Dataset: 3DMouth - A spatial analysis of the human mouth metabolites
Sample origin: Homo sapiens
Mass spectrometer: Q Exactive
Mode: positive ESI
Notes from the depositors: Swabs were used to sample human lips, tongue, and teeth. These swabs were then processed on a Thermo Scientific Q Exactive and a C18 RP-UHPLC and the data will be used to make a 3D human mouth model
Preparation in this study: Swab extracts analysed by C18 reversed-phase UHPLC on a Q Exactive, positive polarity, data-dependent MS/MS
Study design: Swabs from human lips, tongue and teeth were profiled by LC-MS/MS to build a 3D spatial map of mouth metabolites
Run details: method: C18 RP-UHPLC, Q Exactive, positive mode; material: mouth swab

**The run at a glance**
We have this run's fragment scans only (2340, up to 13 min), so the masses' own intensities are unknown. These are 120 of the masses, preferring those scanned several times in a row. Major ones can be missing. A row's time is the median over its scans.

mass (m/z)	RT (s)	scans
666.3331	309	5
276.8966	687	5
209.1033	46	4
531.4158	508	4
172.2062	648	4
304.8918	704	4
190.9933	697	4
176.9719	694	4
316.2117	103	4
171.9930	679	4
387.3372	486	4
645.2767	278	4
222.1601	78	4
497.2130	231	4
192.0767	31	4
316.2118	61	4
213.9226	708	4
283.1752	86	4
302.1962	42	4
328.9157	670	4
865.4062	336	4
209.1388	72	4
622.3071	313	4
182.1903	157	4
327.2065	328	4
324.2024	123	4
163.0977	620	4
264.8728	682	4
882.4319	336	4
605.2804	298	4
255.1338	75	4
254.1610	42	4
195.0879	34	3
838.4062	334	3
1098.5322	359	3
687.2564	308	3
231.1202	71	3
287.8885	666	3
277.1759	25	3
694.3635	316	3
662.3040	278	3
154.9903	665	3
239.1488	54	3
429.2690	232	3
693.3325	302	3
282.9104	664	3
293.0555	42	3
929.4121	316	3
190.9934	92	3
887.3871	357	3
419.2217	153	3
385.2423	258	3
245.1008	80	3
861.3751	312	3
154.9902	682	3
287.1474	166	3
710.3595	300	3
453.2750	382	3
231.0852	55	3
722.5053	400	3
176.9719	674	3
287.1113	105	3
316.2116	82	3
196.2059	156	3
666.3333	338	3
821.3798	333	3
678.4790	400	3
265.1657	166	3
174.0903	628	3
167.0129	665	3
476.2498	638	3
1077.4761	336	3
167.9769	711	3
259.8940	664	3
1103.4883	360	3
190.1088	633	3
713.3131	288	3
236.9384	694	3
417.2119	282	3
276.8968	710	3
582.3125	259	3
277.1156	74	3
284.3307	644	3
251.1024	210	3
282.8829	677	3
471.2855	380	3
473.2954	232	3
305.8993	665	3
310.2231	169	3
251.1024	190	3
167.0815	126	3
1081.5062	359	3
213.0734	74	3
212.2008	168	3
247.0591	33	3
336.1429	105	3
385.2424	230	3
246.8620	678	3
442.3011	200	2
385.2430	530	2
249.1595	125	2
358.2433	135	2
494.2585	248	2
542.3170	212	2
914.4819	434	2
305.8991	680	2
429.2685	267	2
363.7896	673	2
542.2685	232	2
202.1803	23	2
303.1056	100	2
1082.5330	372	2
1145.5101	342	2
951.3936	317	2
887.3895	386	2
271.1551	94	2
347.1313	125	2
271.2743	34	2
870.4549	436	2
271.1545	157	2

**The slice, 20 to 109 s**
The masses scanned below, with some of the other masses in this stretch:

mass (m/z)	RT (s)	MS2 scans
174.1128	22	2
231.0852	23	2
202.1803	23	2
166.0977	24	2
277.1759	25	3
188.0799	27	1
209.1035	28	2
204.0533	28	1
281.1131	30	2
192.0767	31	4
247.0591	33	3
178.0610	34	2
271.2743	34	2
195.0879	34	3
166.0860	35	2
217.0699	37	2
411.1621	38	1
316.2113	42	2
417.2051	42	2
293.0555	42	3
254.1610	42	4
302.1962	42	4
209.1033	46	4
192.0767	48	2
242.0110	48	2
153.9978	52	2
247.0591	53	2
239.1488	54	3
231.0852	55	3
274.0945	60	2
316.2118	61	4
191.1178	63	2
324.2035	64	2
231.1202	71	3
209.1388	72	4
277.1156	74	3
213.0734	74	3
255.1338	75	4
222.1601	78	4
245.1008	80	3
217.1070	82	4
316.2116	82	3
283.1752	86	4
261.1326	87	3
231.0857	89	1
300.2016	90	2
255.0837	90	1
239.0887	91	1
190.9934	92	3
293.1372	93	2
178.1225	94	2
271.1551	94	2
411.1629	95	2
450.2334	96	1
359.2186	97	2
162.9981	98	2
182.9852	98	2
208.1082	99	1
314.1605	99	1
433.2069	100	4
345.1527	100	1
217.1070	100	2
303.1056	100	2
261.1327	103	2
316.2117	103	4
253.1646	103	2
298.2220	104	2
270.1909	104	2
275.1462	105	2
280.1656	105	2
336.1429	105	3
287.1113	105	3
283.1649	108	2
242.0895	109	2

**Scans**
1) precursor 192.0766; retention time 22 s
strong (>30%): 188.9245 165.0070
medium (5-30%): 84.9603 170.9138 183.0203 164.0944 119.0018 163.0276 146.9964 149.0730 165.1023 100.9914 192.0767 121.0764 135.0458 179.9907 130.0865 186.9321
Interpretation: Ion formula C9H10N3O2+; adduct and structure open. A better scan would help confirm this. Much of the strong signal is not assigned to this ion.

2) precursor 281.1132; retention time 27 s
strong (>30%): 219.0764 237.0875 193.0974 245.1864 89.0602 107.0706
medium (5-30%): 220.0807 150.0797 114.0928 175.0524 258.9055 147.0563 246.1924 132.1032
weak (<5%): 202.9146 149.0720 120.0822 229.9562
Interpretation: Ion formula probably C13H17N2O5+. A better scan would help confirm this.
Fragment ions: m/z 89.0602 C4H9O2+ | m/z 107.0706 C4H11O3+ | m/z 114.0928 C6H12NO+ | m/z 120.0822 C8H10N+ | m/z 147.0563 C8H7N2O+ | m/z 149.0720 C8H9N2O+ | m/z 175.0524 C9H7N2O2+ | m/z 193.0974 C10H13N2O2+ | m/z 219.0764 C11H11N2O3+ | m/z 237.0875 C11H13N2O4+
Possible structures for C13H18N2O6 [M+H-H2O]+ (probability): Cc1ccc(NC(=O)OCCO)cc1NC(=O)OCCO (16%) | something else (84%)

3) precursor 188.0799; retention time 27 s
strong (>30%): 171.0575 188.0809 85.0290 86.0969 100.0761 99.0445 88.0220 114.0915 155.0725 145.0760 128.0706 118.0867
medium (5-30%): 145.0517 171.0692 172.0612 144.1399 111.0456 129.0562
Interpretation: Ion formula probably C10H10N3O+. A better scan would help confirm this.

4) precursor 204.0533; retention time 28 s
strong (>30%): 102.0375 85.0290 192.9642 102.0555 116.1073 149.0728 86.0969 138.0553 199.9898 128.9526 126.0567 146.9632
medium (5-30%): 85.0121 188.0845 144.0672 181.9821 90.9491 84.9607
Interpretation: Ion formula probably C8H11KN3O+. Another ion of the same compound would help confirm this. Much of the strong signal is not assigned to this ion.

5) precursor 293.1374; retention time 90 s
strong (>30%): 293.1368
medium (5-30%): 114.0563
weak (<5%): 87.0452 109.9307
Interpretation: Ion formula probably C15H18N4NaO+. Another ion of the same compound would help confirm this.

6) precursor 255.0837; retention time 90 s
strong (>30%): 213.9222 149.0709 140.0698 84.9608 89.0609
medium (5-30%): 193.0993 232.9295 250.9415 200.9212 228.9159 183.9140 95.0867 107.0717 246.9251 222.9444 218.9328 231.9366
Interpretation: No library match. No confident formula. Low-mass fragments fit 95.0867 C7H11+, 89.0609 C4H9O2+. Possible markers: 89.0609 (polyethylene glycol unit).

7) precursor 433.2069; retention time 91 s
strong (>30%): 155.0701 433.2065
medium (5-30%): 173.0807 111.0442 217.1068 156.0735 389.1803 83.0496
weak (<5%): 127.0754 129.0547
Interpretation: [M+H]+ of C20H32O10; best candidate, uncertain: 1,4,7,14,17,20-hexaoxacyclohexacosane-8,13,21,26-tetrone, O=C1CCCCC(=O)OCCOCCOC(=O)CCCCC(=O)OCCOCCO1. Likely class: Carboxylic acids and derivatives.
Fragment ions: m/z 83.0496 C5H7O+ | m/z 111.0442 C6H7O2+ | m/z 127.0754 C7H11O2+ | m/z 129.0547 C6H9O3+ | m/z 217.1068 C10H17O5+ | m/z 389.1803 C18H29O9+ | m/z 433.2065 C20H33O10+ (precursor)
Possible structures for C20H32O10 [M+H]+ (probability): 1,4,7,14,17,20-hexaoxacyclohexacosane-8,13,21,26-tetrone, O=C1CCCCC(=O)OCCOCCOC(=O)CCCCC(=O)OCCOCCO1 (67%) | something else (33%)

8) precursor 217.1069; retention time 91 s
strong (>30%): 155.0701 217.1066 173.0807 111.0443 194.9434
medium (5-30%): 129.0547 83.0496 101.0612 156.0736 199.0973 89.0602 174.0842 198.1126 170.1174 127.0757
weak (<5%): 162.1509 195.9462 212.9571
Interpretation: Ion formula probably C10H17O5+.
Fragment ions: m/z 83.0496 C5H7O+ | m/z 89.0602 C4H9O2+ | m/z 101.0612 C5H9O2+ | m/z 111.0443 C6H7O2+ | m/z 127.0757 C7H11O2+ | m/z 129.0547 C6H9O3+ | m/z 199.0973 C10H15O4+ | m/z 217.1066 C10H17O5+ (precursor)

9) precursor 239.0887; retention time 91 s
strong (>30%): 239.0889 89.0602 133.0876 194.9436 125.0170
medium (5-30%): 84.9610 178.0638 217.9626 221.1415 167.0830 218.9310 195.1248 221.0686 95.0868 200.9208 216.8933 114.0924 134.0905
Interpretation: Ion formula probably C10H16NaO5+. Another ion of the same compound would help confirm this. Much of the strong signal is not assigned to this ion.

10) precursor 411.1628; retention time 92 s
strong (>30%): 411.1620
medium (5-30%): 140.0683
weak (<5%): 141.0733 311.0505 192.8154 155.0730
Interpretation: Ion formula C18H28NaO9+; adduct and structure open. Another ion of the same compound would help confirm this.

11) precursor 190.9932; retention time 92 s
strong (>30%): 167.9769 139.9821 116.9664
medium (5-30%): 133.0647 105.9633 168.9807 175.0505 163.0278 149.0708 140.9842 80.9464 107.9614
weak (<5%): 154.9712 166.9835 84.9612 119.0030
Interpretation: Reads as inorganic or metal-containing ion.

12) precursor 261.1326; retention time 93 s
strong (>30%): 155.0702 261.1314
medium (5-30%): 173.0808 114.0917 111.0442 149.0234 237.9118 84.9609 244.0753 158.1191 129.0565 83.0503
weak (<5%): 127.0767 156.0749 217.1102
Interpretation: Reads as magnesium adduct ion (MgC12H19N3O2+).

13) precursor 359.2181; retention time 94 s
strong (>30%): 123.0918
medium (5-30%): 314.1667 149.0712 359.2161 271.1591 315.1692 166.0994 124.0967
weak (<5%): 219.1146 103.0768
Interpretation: Ion formula probably C18H27N6O2+.
Fragment ions: m/z 123.0918 C7H11N2+ | m/z 149.0712 C8H9N2O+ | m/z 271.1591 C15H19N4O+ | m/z 359.2161 C18H27N6O2+ (precursor)

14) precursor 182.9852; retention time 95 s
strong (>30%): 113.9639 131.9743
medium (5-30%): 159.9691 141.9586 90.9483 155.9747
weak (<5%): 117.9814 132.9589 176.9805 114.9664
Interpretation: Reads as inorganic or metal-containing ion.

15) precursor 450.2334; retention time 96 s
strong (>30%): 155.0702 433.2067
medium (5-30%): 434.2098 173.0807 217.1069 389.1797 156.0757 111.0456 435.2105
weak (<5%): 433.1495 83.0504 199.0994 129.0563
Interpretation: Likely 1,4,7,14,17,20-hexaoxacyclohexacosane-8,13,21,26-tetrone, O=C1CCCCC(=O)OCCOCCOC(=O)CCCCC(=O)OCCOCCO1 (C20H32O10, [M+NH4]+). Likely class: Carboxylic acids and derivatives.
Fragment ions: m/z 111.0456 C6H7O2+ | m/z 217.1069 C10H17O5+ | m/z 389.1797 C18H29O9+ | m/z 433.2067 C20H33O10+
Possible structures for C20H32O10 [M+NH4]+ (probability): 1,4,7,14,17,20-hexaoxacyclohexacosane-8,13,21,26-tetrone, O=C1CCCCC(=O)OCCOCCOC(=O)CCCCC(=O)OCCOCCO1 (74%) | something else (26%)

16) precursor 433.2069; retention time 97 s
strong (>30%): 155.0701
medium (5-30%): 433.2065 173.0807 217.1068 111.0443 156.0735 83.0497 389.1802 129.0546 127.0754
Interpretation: [M+H]+ of C20H32O10; best candidate, uncertain: 1,4,7,14,17,20-hexaoxacyclohexacosane-8,13,21,26-tetrone, O=C1CCCCC(=O)OCCOCCOC(=O)CCCCC(=O)OCCOCCO1. Likely class: Carboxylic acids and derivatives.
Fragment ions: m/z 83.0497 C5H7O+ | m/z 111.0443 C6H7O2+ | m/z 127.0754 C7H11O2+ | m/z 129.0546 C6H9O3+ | m/z 217.1068 C10H17O5+ | m/z 389.1802 C18H29O9+ | m/z 433.2065 C20H33O10+ (precursor)
Possible structures for C20H32O10 [M+H]+ (probability): 1,4,7,14,17,20-hexaoxacyclohexacosane-8,13,21,26-tetrone, O=C1CCCCC(=O)OCCOCCOC(=O)CCCCC(=O)OCCOCCO1 (67%) | something else (33%)

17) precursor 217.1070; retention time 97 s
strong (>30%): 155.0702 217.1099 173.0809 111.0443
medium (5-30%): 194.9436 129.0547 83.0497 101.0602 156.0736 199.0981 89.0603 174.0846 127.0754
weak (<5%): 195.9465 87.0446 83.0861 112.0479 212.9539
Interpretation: Ion formula probably C10H17O5+.
Fragment ions: m/z 83.0497 C5H7O+ | m/z 87.0446 C4H7O2+ | m/z 89.0603 C4H9O2+ | m/z 101.0602 C5H9O2+ | m/z 111.0443 C6H7O2+ | m/z 127.0754 C7H11O2+ | m/z 129.0547 C6H9O3+ | m/z 199.0981 C10H15O4+ | m/z 217.1099 C10H17O5+ (precursor)

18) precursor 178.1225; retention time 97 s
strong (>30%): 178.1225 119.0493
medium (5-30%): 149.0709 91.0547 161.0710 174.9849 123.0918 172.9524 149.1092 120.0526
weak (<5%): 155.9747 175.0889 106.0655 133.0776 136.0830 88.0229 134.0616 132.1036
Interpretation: Ion formula probably C11H16NO+.

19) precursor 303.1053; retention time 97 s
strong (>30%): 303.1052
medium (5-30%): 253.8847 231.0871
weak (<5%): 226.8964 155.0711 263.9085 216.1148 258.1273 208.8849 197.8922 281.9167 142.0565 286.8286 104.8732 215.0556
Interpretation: Ion formula probably C11H20NaO8+. A better scan would help confirm this.

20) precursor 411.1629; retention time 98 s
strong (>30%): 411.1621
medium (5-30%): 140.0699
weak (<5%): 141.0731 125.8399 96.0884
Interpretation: Ion formula C18H28NaO9+; adduct and structure open. Another ion of the same compound would help confirm this.

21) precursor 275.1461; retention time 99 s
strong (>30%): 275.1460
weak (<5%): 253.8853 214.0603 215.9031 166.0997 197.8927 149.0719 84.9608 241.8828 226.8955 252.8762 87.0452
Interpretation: Ion formula C11H24NaO6+; adduct and structure open. Another ion of the same compound would help confirm this.

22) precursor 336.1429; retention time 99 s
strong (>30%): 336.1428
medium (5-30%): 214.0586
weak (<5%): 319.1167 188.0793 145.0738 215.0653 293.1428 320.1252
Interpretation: Likely formula C16H19N5O2 ([M+Na]+, ion C16H19N5NaO2+).
Fragment ions: m/z 188.0793 C8H11N3NaO+ | m/z 214.0586 C9H9N3NaO2+ | m/z 319.1167 C16H16N4NaO2+ | m/z 336.1428 C16H19N5NaO2+ (precursor)

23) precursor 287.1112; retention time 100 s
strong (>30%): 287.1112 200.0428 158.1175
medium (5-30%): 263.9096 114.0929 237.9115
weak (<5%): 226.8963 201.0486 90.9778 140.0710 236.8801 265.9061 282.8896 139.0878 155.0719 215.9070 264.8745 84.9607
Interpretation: Likely formula C12H16N4O3 ([M+Na]+, ion C12H16N4NaO3+). Another ion of the same compound would help confirm this.
Fragment ions: m/z 90.9778 C3NaO2+ | m/z 114.0929 C6H12NO+ | m/z 139.0878 C7H11N2O+ | m/z 140.0710 C7H10NO2+ | m/z 200.0428 C8H7N3NaO2+ | m/z 287.1112 C12H16N4NaO3+ (precursor)

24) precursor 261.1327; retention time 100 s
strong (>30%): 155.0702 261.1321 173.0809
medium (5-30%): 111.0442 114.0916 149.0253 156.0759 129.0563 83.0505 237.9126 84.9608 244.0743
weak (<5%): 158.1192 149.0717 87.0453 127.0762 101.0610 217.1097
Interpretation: Reads as magnesium adduct ion (MgC12H19N3O2+).

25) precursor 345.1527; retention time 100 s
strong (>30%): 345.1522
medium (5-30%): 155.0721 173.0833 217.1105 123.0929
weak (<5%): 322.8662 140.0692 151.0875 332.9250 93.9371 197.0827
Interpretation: Ion formula probably C14H26NaO8+. Another ion of the same compound would help confirm this.

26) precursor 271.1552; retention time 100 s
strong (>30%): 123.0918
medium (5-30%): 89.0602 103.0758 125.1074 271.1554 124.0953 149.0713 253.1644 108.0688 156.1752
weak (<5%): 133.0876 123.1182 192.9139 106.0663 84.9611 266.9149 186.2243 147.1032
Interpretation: Likely formula C15H18N4O ([M+H]+, ion C15H19N4O+). Likely class: Benzene and substituted derivatives.
Fragment ions: m/z 106.0663 C7H8N+ | m/z 123.0918 C7H11N2+ | m/z 123.1182 C9H15+ | m/z 125.1074 C7H13N2+ | m/z 149.0713 C8H9N2O+ | m/z 271.1554 C15H19N4O+ (precursor)
Possible structures for C15H18N4O [M+H]+ (probability): 1,3-bis(5-amino-2-methylphenyl)urea, Cc1ccc(N)cc1NC(=O)Nc1cc(N)ccc1C (32%) | 1,3-bis(3-amino-4-methylphenyl)urea, Cc1ccc(NC(=O)Nc2ccc(C)c(N)c2)cc1N (12%) | something else (56%)

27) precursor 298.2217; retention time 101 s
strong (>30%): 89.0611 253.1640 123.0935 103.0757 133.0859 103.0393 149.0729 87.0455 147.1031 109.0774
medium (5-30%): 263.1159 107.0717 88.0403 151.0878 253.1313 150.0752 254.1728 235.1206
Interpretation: Likely formula C13H28O6 ([M+NH4]+, ion C13H32NO6+). A better scan would help confirm this.
Fragment ions: m/z 87.0455 C4H7O2+ | m/z 89.0611 C4H9O2+ | m/z 103.0393 C4H7O3+ | m/z 103.0757 C5H11O2+ | m/z 107.0717 C4H11O3+ | m/z 147.1031 C7H15O3+ | m/z 253.1640 C11H25O6+

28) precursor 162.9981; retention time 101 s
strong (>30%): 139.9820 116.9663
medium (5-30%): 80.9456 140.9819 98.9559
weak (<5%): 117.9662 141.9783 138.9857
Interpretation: Reads as inorganic or metal-containing ion.

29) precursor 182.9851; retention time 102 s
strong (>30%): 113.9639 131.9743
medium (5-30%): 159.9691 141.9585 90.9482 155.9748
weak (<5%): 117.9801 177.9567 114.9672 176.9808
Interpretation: Reads as inorganic or metal-containing ion.

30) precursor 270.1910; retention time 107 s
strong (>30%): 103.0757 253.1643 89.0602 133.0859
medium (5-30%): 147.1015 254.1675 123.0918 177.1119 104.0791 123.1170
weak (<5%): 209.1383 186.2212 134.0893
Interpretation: [M+NH4]+ of C11H24O6: 2,5,8,11,14-Pentaoxahexadecan-16-ol, COCCOCCOCCOCCOCCO. Likely class: Organooxygen compounds.
Fragment ions: m/z 89.0602 C4H9O2+ | m/z 103.0757 C5H11O2+ (*CCOCCOC) | m/z 123.1170 C9H15+ | m/z 147.1015 C7H15O3+ (*CCOCCOCCOC) | m/z 177.1119 C8H17O4+ | m/z 253.1643 C11H25O6+
Possible structures for C11H24O6 [M+NH4]+ (probability): 2,5,8,11,14-Pentaoxahexadecan-16-ol, COCCOCCOCCOCCOCCO (94%) | something else (6%)

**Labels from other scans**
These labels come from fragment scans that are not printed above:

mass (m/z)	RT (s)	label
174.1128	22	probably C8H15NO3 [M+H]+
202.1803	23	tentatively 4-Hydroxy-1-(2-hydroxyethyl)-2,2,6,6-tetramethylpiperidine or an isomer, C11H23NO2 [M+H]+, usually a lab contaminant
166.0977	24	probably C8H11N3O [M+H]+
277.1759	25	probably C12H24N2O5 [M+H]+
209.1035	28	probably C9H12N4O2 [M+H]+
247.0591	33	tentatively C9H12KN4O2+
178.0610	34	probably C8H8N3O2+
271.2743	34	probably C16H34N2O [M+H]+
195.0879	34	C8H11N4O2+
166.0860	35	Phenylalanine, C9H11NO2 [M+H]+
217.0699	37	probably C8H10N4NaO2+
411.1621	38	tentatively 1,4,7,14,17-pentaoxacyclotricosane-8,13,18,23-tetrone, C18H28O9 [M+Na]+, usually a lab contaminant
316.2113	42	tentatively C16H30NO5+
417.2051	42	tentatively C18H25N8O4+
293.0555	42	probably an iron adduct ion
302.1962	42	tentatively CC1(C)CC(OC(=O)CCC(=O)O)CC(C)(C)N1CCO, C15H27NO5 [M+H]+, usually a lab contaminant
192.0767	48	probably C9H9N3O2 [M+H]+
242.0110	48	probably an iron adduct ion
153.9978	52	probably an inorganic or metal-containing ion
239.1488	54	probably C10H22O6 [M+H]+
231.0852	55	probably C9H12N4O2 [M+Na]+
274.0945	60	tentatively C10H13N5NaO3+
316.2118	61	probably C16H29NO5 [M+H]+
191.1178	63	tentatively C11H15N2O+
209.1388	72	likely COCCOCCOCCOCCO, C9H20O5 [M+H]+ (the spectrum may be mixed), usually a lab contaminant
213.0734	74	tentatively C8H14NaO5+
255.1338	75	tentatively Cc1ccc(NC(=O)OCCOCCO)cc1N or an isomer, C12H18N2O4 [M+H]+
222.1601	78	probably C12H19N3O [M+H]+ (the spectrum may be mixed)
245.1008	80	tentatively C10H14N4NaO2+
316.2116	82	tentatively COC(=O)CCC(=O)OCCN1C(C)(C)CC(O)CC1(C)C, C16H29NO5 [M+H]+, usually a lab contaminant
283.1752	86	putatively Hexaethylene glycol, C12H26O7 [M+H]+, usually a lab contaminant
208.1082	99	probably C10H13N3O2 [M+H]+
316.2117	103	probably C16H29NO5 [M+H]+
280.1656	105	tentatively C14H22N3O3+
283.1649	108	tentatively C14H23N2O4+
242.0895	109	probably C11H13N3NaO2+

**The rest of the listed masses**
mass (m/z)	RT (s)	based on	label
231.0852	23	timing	probably [M+Na]+ of the molecule that gives 209.1035 (C9H12N4O2)
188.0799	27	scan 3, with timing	tentatively C10H10N3O+, though it may just be [M+Na]+ of the molecule that gives 166.0977 (C8H11N3O)
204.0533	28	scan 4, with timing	probably [M+K]+ of the molecule that gives 166.0977 (C8H11N3O)
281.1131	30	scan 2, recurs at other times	tentatively C13H17N2O5+ (perhaps background, or a peak's tail)
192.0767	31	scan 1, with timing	probably [M+H-NH3]+ of the molecule that gives 209.1035 (C9H12N4O2)
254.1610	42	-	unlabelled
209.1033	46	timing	probably [M+NH4]+ of the molecule that gives 192.0767 (C9H9N3O2)
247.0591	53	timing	probably [M+K]+ of the molecule that gives 231.0852 (C9H12N4O2)
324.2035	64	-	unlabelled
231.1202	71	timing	probably [M+Na]+ of the molecule that gives 209.1388 (likely COCCOCCOCCOCCO), usually a lab contaminant
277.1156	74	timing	probably [M+Na]+ of the molecule that gives 255.1338 (tentatively Cc1ccc(NC(=O)OCCOCCO)cc1N or an isomer)
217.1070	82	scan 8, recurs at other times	tentatively C10H17O5+ (perhaps background, or a peak's tail)
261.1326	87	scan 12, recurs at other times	probably a magnesium adduct ion (perhaps background, or a peak's tail)
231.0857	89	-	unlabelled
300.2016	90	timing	probably [M+NH4]+ of the molecule that gives 283.1752 (putatively Hexaethylene glycol), usually a lab contaminant
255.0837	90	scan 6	unlabelled
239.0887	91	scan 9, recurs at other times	tentatively C10H16NaO5+ (the spectrum may be mixed) (perhaps background, or a peak's tail)
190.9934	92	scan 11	probably an inorganic or metal-containing ion
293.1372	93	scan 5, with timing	probably [M+Na]+ of the molecule that gives 271.1551 (C15H18N4O)
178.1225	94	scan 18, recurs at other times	tentatively C11H16NO+ (perhaps background, or a peak's tail)
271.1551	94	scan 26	probably C15H18N4O [M+H]+
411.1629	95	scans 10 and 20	probably C18H28NaO9+
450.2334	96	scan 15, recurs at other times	likely 1,4,7,14,17,20-hexaoxacyclohexacosane-8,13,21,26-tetrone, C20H32O10 [M+NH4]+, usually a lab contaminant (perhaps background, or a peak's tail)
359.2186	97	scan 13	tentatively C18H27N6O2+
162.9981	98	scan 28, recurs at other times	probably an inorganic or metal-containing ion (perhaps background, or a peak's tail)
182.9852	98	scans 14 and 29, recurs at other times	probably an inorganic or metal-containing ion (perhaps background, or a peak's tail)
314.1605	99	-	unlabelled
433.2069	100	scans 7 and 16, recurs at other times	tentatively 1,4,7,14,17,20-hexaoxacyclohexacosane-8,13,21,26-tetrone, C20H32O10 [M+H]+, usually a lab contaminant (perhaps background, or a peak's tail)
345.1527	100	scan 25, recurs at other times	tentatively C14H26NaO8+ (perhaps background, or a peak's tail)
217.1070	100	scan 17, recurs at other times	tentatively C10H17O5+ (perhaps background, or a peak's tail)
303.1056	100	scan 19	tentatively C11H20NaO8+
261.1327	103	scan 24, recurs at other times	probably a magnesium adduct ion (perhaps background, or a peak's tail)
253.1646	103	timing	probably [M+H]+ of the molecule that gives 270.1909 (2,5,8,11,14-Pentaoxahexadecan-16-ol), usually a lab contaminant
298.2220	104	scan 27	probably C13H28O6 [M+NH4]+, in a PEG-type series, so probably a contaminant
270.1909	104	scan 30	2,5,8,11,14-Pentaoxahexadecan-16-ol, C11H24O6 [M+NH4]+, usually a lab contaminant
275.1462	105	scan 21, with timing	probably [M+Na]+ of the molecule that gives 270.1909 (2,5,8,11,14-Pentaoxahexadecan-16-ol), usually a lab contaminant
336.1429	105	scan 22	probably C16H19N5O2 [M+Na]+
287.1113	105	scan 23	probably C12H16N4O3 [M+Na]+

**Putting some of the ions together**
- At 24 s, 2 masses probably come from one molecule, C8H11N3O: 166.0977 [M+H]+ and 204.0533 [M+K]+.
- At 28 s, 3 masses probably come from one molecule, C9H12N4O2: 209.1035 [M+H]+, 231.0852 [M+Na]+ and 192.0767 [M+H-NH3]+.
- At 48 s, 2 masses probably come from one molecule, C9H9N3O2: 192.0767 [M+H]+ and 209.1033 [M+NH4]+.
- At 55 s, 2 masses probably come from one molecule, C9H12N4O2: 231.0852 [M+Na]+ and 247.0591 [M+K]+.
- At 72 s, 2 masses probably come from one molecule, likely COCCOCCOCCOCCO (C9H20O5), usually a lab contaminant: 209.1388 [M+H]+ and 231.1202 [M+Na]+.
- At 75 s, 2 masses probably come from one molecule, tentatively Cc1ccc(NC(=O)OCCOCCO)cc1N or an isomer (C12H18N2O4): 255.1338 [M+H]+ and 277.1156 [M+Na]+.
- At 86 s, 2 masses probably come from one molecule, putatively Hexaethylene glycol (C12H26O7), usually a lab contaminant: 283.1752 [M+H]+ and 300.2016 [M+NH4]+.
- At 94 s, 2 masses probably come from one molecule, C15H18N4O: 271.1551 [M+H]+ and 293.1372 [M+Na]+.
- At 104 s, 3 masses probably come from one molecule, 2,5,8,11,14-Pentaoxahexadecan-16-ol (C11H24O6), usually a lab contaminant: 270.1909 [M+NH4]+, 253.1646 [M+H]+ and 275.1462 [M+Na]+.